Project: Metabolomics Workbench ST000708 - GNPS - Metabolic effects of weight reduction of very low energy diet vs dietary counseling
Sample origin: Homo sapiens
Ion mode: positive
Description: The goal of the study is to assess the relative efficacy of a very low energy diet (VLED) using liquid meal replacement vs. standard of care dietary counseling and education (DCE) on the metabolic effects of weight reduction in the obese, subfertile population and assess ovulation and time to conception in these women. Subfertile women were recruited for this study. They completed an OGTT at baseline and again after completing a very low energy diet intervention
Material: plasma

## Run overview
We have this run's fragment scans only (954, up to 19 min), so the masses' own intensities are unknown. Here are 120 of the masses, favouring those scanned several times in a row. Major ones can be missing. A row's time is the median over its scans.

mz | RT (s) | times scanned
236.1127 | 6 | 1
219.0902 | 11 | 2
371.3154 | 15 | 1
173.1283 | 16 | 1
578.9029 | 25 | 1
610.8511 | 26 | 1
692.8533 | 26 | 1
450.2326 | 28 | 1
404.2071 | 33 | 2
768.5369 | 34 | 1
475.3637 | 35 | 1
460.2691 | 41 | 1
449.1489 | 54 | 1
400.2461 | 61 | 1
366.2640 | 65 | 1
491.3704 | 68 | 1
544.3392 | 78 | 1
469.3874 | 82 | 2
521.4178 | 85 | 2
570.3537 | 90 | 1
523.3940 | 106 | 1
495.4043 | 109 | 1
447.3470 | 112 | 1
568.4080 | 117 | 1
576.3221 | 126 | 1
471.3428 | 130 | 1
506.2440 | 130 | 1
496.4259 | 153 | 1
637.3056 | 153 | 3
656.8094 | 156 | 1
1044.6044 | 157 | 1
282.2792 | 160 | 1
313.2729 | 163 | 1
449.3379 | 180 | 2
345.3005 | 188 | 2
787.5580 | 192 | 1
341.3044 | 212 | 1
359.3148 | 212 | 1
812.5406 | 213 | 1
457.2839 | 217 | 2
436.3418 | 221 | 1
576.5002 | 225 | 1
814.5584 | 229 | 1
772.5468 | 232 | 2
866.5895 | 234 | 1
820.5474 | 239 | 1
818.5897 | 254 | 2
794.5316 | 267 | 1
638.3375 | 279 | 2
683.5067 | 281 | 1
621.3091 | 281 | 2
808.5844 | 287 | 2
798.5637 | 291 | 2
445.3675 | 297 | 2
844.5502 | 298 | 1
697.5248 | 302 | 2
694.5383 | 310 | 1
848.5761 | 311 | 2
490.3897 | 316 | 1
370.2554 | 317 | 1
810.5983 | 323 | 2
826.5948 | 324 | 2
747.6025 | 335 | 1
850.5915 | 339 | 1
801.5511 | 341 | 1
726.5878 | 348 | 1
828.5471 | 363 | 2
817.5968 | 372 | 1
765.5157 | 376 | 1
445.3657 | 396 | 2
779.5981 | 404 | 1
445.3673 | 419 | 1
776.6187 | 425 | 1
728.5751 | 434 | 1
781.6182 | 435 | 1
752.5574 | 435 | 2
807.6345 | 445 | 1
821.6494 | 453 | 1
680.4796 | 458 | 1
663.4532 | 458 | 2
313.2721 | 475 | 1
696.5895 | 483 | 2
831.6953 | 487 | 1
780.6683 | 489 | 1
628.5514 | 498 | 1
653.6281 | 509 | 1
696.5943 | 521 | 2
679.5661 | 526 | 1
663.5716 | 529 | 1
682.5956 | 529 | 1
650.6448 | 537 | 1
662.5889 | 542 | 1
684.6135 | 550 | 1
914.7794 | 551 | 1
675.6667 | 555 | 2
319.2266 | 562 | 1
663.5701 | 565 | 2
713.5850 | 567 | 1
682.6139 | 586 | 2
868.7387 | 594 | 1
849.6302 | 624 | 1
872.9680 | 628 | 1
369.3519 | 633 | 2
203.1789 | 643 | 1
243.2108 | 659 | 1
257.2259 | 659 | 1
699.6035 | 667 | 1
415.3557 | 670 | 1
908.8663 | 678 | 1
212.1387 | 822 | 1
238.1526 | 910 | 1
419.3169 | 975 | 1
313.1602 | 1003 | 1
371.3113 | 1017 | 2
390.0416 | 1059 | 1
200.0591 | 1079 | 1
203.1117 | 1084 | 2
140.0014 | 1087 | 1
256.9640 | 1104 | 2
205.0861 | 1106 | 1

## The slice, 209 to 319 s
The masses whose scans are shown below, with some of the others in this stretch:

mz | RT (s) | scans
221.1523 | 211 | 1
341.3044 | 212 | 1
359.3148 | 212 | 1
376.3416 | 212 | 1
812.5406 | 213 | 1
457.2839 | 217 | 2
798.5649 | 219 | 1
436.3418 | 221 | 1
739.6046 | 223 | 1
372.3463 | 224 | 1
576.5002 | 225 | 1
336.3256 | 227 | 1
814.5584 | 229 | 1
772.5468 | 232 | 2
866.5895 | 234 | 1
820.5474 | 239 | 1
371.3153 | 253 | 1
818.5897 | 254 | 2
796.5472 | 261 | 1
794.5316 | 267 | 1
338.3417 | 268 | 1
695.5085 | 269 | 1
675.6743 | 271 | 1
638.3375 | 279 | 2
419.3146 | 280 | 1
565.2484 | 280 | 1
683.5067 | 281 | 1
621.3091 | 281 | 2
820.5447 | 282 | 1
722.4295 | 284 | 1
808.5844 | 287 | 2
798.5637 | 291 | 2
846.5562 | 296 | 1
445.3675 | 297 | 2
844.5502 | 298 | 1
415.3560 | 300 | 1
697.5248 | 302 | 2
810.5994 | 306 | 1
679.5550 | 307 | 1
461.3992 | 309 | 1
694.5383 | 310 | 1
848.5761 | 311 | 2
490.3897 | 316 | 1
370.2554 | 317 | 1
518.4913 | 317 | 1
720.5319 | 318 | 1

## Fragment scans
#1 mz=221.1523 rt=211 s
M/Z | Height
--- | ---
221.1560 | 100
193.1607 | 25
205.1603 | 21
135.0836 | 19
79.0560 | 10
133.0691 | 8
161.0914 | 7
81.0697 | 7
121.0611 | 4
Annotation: Fragments with one fitting formula: 81.0697 C6H9+.

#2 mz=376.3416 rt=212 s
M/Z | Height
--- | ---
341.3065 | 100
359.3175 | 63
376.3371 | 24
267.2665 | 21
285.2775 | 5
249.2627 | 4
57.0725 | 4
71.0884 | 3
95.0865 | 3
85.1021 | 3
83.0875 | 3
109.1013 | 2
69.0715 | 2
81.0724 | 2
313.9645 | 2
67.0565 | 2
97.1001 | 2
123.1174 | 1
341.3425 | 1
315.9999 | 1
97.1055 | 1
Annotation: Ion C21H46NO4+, likely [M+NH4]+ of C21H42O4; structure open.
Annotated peaks:
  267.2665: C18H35O+
  285.2775: C18H37O2+
  341.3065: C21H41O3+
  359.3175: C21H43O4+

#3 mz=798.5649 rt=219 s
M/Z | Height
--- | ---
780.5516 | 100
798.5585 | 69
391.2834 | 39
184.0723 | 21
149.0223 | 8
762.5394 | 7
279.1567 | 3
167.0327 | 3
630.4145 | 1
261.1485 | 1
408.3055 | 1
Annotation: Ion C44H81NO9P+, likely [M+H]+ of C44H80NO9P; structure open. Likely class: Glycerophospholipids.
Annotated peaks:
  149.0223: C8H5O3+
  184.0723: C5H15NO4P+
  391.2834: C24H39O4+
  762.5394: C44H77NO7P+
  780.5516: C44H79NO8P+
  798.5585: precursor

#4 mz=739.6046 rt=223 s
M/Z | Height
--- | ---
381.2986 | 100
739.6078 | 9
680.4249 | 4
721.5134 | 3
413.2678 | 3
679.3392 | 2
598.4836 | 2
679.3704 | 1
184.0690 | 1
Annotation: Ion formula probably C42H84NaO8+.

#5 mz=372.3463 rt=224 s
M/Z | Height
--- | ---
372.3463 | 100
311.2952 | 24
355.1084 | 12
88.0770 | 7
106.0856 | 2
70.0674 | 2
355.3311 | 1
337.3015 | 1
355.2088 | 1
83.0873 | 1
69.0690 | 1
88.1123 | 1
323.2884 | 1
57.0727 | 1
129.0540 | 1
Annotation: Ion formula probably C22H46NO3+. This spectrum alone may not be enough to confirm it.
Annotated peaks:
  106.0856: C4H12NO2+
  311.2952: C20H39O2+
  372.3463: precursor

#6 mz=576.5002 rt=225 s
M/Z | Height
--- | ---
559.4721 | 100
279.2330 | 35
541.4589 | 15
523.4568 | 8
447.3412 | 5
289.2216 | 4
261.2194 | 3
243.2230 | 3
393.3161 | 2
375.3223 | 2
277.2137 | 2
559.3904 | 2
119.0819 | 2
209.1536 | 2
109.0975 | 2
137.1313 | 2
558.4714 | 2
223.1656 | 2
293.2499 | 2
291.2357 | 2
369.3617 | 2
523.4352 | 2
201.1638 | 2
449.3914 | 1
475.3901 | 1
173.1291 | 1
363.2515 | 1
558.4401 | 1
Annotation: Ion C36H66NO4+, likely [M+NH4]+ of C36H62O4; structure open.
Annotated peaks:
  279.2330: C18H31O2+
  541.4589: C36H61O3+
  559.4721: C36H63O4+

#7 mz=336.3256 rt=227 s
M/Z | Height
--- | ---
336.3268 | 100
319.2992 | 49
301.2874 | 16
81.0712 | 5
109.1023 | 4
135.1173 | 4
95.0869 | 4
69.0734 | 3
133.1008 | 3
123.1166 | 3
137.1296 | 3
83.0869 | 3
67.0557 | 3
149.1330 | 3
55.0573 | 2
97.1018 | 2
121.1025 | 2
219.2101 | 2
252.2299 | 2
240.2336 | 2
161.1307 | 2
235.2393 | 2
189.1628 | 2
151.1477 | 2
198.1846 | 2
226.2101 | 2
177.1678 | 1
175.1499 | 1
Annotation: Ion formula C22H42NO+; adduct and structure open.
Annotated peaks:
  97.1018: C7H13+
  123.1166: C9H15+
  133.1008: C10H13+
  135.1173: C10H15+
  149.1330: C11H17+
  219.2101: C16H27+
  240.2336: C15H30NO+
  301.2874: C22H37+
  319.2992: C22H39O+
  336.3268: precursor

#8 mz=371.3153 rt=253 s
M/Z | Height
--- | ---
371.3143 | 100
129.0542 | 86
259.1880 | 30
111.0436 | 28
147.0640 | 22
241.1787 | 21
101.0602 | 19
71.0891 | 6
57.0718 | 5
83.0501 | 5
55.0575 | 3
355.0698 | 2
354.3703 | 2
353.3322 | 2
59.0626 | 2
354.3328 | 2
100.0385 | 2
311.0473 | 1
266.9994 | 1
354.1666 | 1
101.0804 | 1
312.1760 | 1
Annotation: Di(2-ethylhexyl) adipate, C22H42O4, [M+H]+, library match (level 2). SMILES O=C(CCCCC(=O)OCC(CC)CCCC)OCC(CC)CCCC. (Fatty Acyls).
Annotated peaks:
  83.0501: C5H7O+
  101.0602: C5H9O2+
  111.0436: C6H7O2+
  129.0542: C6H9O3+
  241.1787: C14H25O3+ (piece *C(=O)CCCCC(=O)OCC(CC)CCCC)
  371.3143: precursor

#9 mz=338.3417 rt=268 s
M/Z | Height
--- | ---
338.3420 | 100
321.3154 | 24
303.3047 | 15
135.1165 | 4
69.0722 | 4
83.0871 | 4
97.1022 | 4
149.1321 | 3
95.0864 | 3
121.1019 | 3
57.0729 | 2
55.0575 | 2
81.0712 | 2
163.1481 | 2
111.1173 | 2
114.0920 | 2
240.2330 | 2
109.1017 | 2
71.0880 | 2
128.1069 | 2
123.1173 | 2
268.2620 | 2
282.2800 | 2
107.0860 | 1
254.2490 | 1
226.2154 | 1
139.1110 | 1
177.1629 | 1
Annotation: Ion formula C22H44NO+; adduct and structure open. Likely class: Fatty Acyls.
Annotated peaks:
  95.0864: C7H11+
  97.1022: C7H13+
  107.0860: C8H11+
  109.1017: C8H13+
  111.1173: C8H15+
  114.0920: C6H12NO+
  121.1019: C9H13+
  123.1173: C9H15+
  128.1069: C7H14NO+
  135.1165: C10H15+
  139.1110: C9H15O+
  149.1321: C11H17+
  163.1481: C12H19+
  177.1629: C13H21+
  226.2154: C14H28NO+
  240.2330: C15H30NO+
  254.2490: C16H32NO+
  268.2620: C17H34NO+
  282.2800: C18H36NO+
  303.3047: C22H39+
  321.3154: C22H41O+
  338.3420: precursor

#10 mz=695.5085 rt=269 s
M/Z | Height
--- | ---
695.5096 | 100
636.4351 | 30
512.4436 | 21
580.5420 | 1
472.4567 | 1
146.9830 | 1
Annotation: Ion C37H73N2NaO6P+, likely [M+Na]+ of C37H73N2O6P; structure open.
Annotated peaks:
  636.4351: C34H64NNaO6P+
  695.5096: precursor

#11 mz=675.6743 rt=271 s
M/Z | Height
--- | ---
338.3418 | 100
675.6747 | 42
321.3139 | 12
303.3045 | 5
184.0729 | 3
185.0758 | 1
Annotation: Ion formula C44H87N2O2+; adduct and structure open.
Annotated peaks:
  303.3045: C22H39+
  321.3139: C22H41O+
  338.3418: C22H44NO+
  675.6747: precursor

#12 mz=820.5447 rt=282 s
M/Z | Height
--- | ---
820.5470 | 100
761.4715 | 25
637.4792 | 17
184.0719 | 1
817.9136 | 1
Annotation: Ion C44H80NNaO9P+, likely [M+Na]+ of C44H80NO9P; structure open. Likely class: Glycerophospholipids.
Annotated peaks:
  761.4715: C41H71NaO9P+
  820.5470: precursor

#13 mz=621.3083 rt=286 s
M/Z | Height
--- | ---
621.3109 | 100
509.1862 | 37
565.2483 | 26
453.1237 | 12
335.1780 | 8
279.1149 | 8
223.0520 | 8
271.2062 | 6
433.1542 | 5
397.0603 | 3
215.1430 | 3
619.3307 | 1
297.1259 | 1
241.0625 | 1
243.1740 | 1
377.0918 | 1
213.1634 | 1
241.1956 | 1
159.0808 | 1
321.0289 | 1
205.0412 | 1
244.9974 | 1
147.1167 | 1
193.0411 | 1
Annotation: Ion C33H51O7P2+, likely [M+H]+ of C33H50O7P2; structure open. Likely class: Benzene and substituted derivatives.
Annotated peaks:
  215.1430: C15H19O+
  223.0520: C11H12O3P+
  271.2062: C19H27O+
  279.1149: C15H20O3P+
  397.0603: C17H19O7P2+
  433.1542: C19H31O7P2+
  453.1237: C21H27O7P2+
  509.1862: C25H35O7P2+
  565.2483: C29H43O7P2+
  621.3109: precursor

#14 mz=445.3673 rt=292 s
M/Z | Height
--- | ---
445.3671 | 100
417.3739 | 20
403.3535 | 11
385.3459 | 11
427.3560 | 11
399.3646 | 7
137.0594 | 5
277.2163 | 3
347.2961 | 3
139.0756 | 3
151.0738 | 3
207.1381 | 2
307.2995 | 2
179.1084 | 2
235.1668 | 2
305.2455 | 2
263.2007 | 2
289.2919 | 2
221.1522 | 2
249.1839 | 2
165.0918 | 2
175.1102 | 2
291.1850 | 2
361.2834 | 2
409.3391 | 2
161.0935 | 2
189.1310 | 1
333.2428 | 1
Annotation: Ion formula C29H49O3+; adduct and structure open. Likely class: Prenol lipids.
Annotated peaks:
  137.0594: C8H9O2+
  139.0756: C8H11O2+
  165.0918: C10H13O2+
  207.1381: C13H19O2+
  221.1522: C14H21O2+
  249.1839: C16H25O2+
  263.2007: C17H27O2+
  277.2163: C18H29O2+
  305.2455: C20H33O2+
  307.2995: C21H39O+
  333.2428: C21H33O3+
  347.2961: C23H39O2+
  385.3459: C27H45O+
  399.3646: C28H47O+
  417.3739: C28H49O2+
  427.3560: C29H47O2+
  445.3671: precursor
Possible structures for C29H48O3 [M+H]+ (probability):
  CC(=O)Oc1cc(C)c2c(c1)CCC(C)(CCCC(C)CCCC(C)CCCC(C)C)O2, p=17%
  CC(=CCC1=C(C)C(=O)C2(C)OC2(C)C1=O)CCCC(C)CCCC(C)CCCC(C)C, p=5%
  Cc1c(C)c2c(c(C)c1O)CC(=O)C(C)(CCCC(C)CCCC(C)CCCC(C)C)O2, p=3%
  none of these, p=75%

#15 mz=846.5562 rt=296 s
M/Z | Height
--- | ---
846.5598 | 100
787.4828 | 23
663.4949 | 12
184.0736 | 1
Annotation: Ion formula probably C46H82NNaO9P+. A better scan would help confirm this.

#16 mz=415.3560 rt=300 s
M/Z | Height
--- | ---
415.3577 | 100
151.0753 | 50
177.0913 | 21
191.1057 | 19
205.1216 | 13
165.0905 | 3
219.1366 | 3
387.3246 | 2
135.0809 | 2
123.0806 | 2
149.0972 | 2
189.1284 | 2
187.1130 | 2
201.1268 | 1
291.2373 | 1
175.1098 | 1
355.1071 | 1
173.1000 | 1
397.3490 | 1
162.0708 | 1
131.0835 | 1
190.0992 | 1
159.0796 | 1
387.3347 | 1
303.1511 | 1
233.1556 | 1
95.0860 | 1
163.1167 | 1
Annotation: Ion formula C28H47O2+; adduct and structure open.
Annotated peaks:
  123.0806: C8H11O+
  135.0809: C9H11O+
  151.0753: C9H11O2+
  165.0905: C10H13O2+
  177.0913: C11H13O2+
  191.1057: C12H15O2+
  205.1216: C13H17O2+
  219.1366: C14H19O2+
  387.3246: C26H43O2+
  415.3577: precursor

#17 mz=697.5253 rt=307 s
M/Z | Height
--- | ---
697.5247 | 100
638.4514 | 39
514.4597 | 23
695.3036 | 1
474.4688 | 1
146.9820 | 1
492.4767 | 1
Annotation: [M+Na]+ of SM 32:1;O2, C37H75N2O6P.
Annotated peaks:
  638.4514: C34H66NNaO6P+
  697.5247: precursor

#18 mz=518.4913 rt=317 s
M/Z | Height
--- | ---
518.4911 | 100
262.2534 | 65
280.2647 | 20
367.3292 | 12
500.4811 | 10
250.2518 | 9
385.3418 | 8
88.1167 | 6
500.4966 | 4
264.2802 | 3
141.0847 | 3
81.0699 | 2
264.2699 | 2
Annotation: Ion formula C34H64NO2+; adduct and structure open.
Annotated peaks:
  250.2518: C17H32N+
  262.2534: C18H32N+
  280.2647: C18H34NO+
  500.4811: C34H62NO+
  518.4911: precursor

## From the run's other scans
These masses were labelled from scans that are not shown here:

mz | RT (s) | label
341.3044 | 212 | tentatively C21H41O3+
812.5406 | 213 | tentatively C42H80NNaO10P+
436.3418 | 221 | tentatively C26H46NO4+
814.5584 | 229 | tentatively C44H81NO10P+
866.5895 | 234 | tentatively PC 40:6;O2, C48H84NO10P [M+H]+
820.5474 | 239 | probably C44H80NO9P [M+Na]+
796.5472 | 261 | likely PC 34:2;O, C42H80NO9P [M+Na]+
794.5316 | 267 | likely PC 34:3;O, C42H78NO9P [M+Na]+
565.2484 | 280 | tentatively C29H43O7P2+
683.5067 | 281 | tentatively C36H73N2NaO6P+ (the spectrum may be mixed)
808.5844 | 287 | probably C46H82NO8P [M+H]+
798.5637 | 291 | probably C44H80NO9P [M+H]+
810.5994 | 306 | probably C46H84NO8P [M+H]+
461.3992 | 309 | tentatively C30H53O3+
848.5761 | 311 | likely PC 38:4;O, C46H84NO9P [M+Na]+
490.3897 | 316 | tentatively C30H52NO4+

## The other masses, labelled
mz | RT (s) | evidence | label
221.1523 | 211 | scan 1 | unknown
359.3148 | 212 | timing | probably [M+H]+ of the molecule that gives 376.3416 (C21H42O4)
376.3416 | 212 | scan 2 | probably C21H42O4 [M+NH4]+
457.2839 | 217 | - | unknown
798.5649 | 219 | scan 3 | probably C44H80NO9P [M+H]+
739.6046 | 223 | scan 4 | tentatively C42H84NaO8+
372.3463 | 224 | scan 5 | tentatively C22H46NO3+
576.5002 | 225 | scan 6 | probably C36H62O4 [M+NH4]+
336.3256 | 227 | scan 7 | C22H42NO+
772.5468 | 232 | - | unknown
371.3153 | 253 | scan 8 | putatively Di(2-ethylhexyl) adipate, C22H42O4 [M+H]+, usually a lab contaminant
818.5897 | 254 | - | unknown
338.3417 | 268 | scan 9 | C22H44NO+
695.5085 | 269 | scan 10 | probably C37H73N2O6P [M+Na]+
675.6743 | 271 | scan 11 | C44H87N2O2+
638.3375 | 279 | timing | probably [M+NH4]+ of the molecule that gives 621.3091 (C33H50O7P2)
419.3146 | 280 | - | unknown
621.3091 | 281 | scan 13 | probably C33H50O7P2 [M+H]+
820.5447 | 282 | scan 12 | probably C44H80NO9P [M+Na]+
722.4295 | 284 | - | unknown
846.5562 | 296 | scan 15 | tentatively C46H82NNaO9P+
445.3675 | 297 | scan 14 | C29H49O3+
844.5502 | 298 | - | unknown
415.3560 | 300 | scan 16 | C28H47O2+
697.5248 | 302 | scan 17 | SM 32:1;O2, C37H75N2O6P [M+Na]+
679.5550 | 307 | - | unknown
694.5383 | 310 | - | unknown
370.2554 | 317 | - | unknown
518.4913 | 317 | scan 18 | C34H64NO2+
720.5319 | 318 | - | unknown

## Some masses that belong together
- At 212 s, 2 masses probably come from one molecule, C21H42O4: 376.3416 [M+NH4]+ and 359.3148 [M+H]+.
- At 281 s, 2 masses probably come from one molecule, C33H50O7P2: 621.3091 [M+H]+ and 638.3375 [M+NH4]+.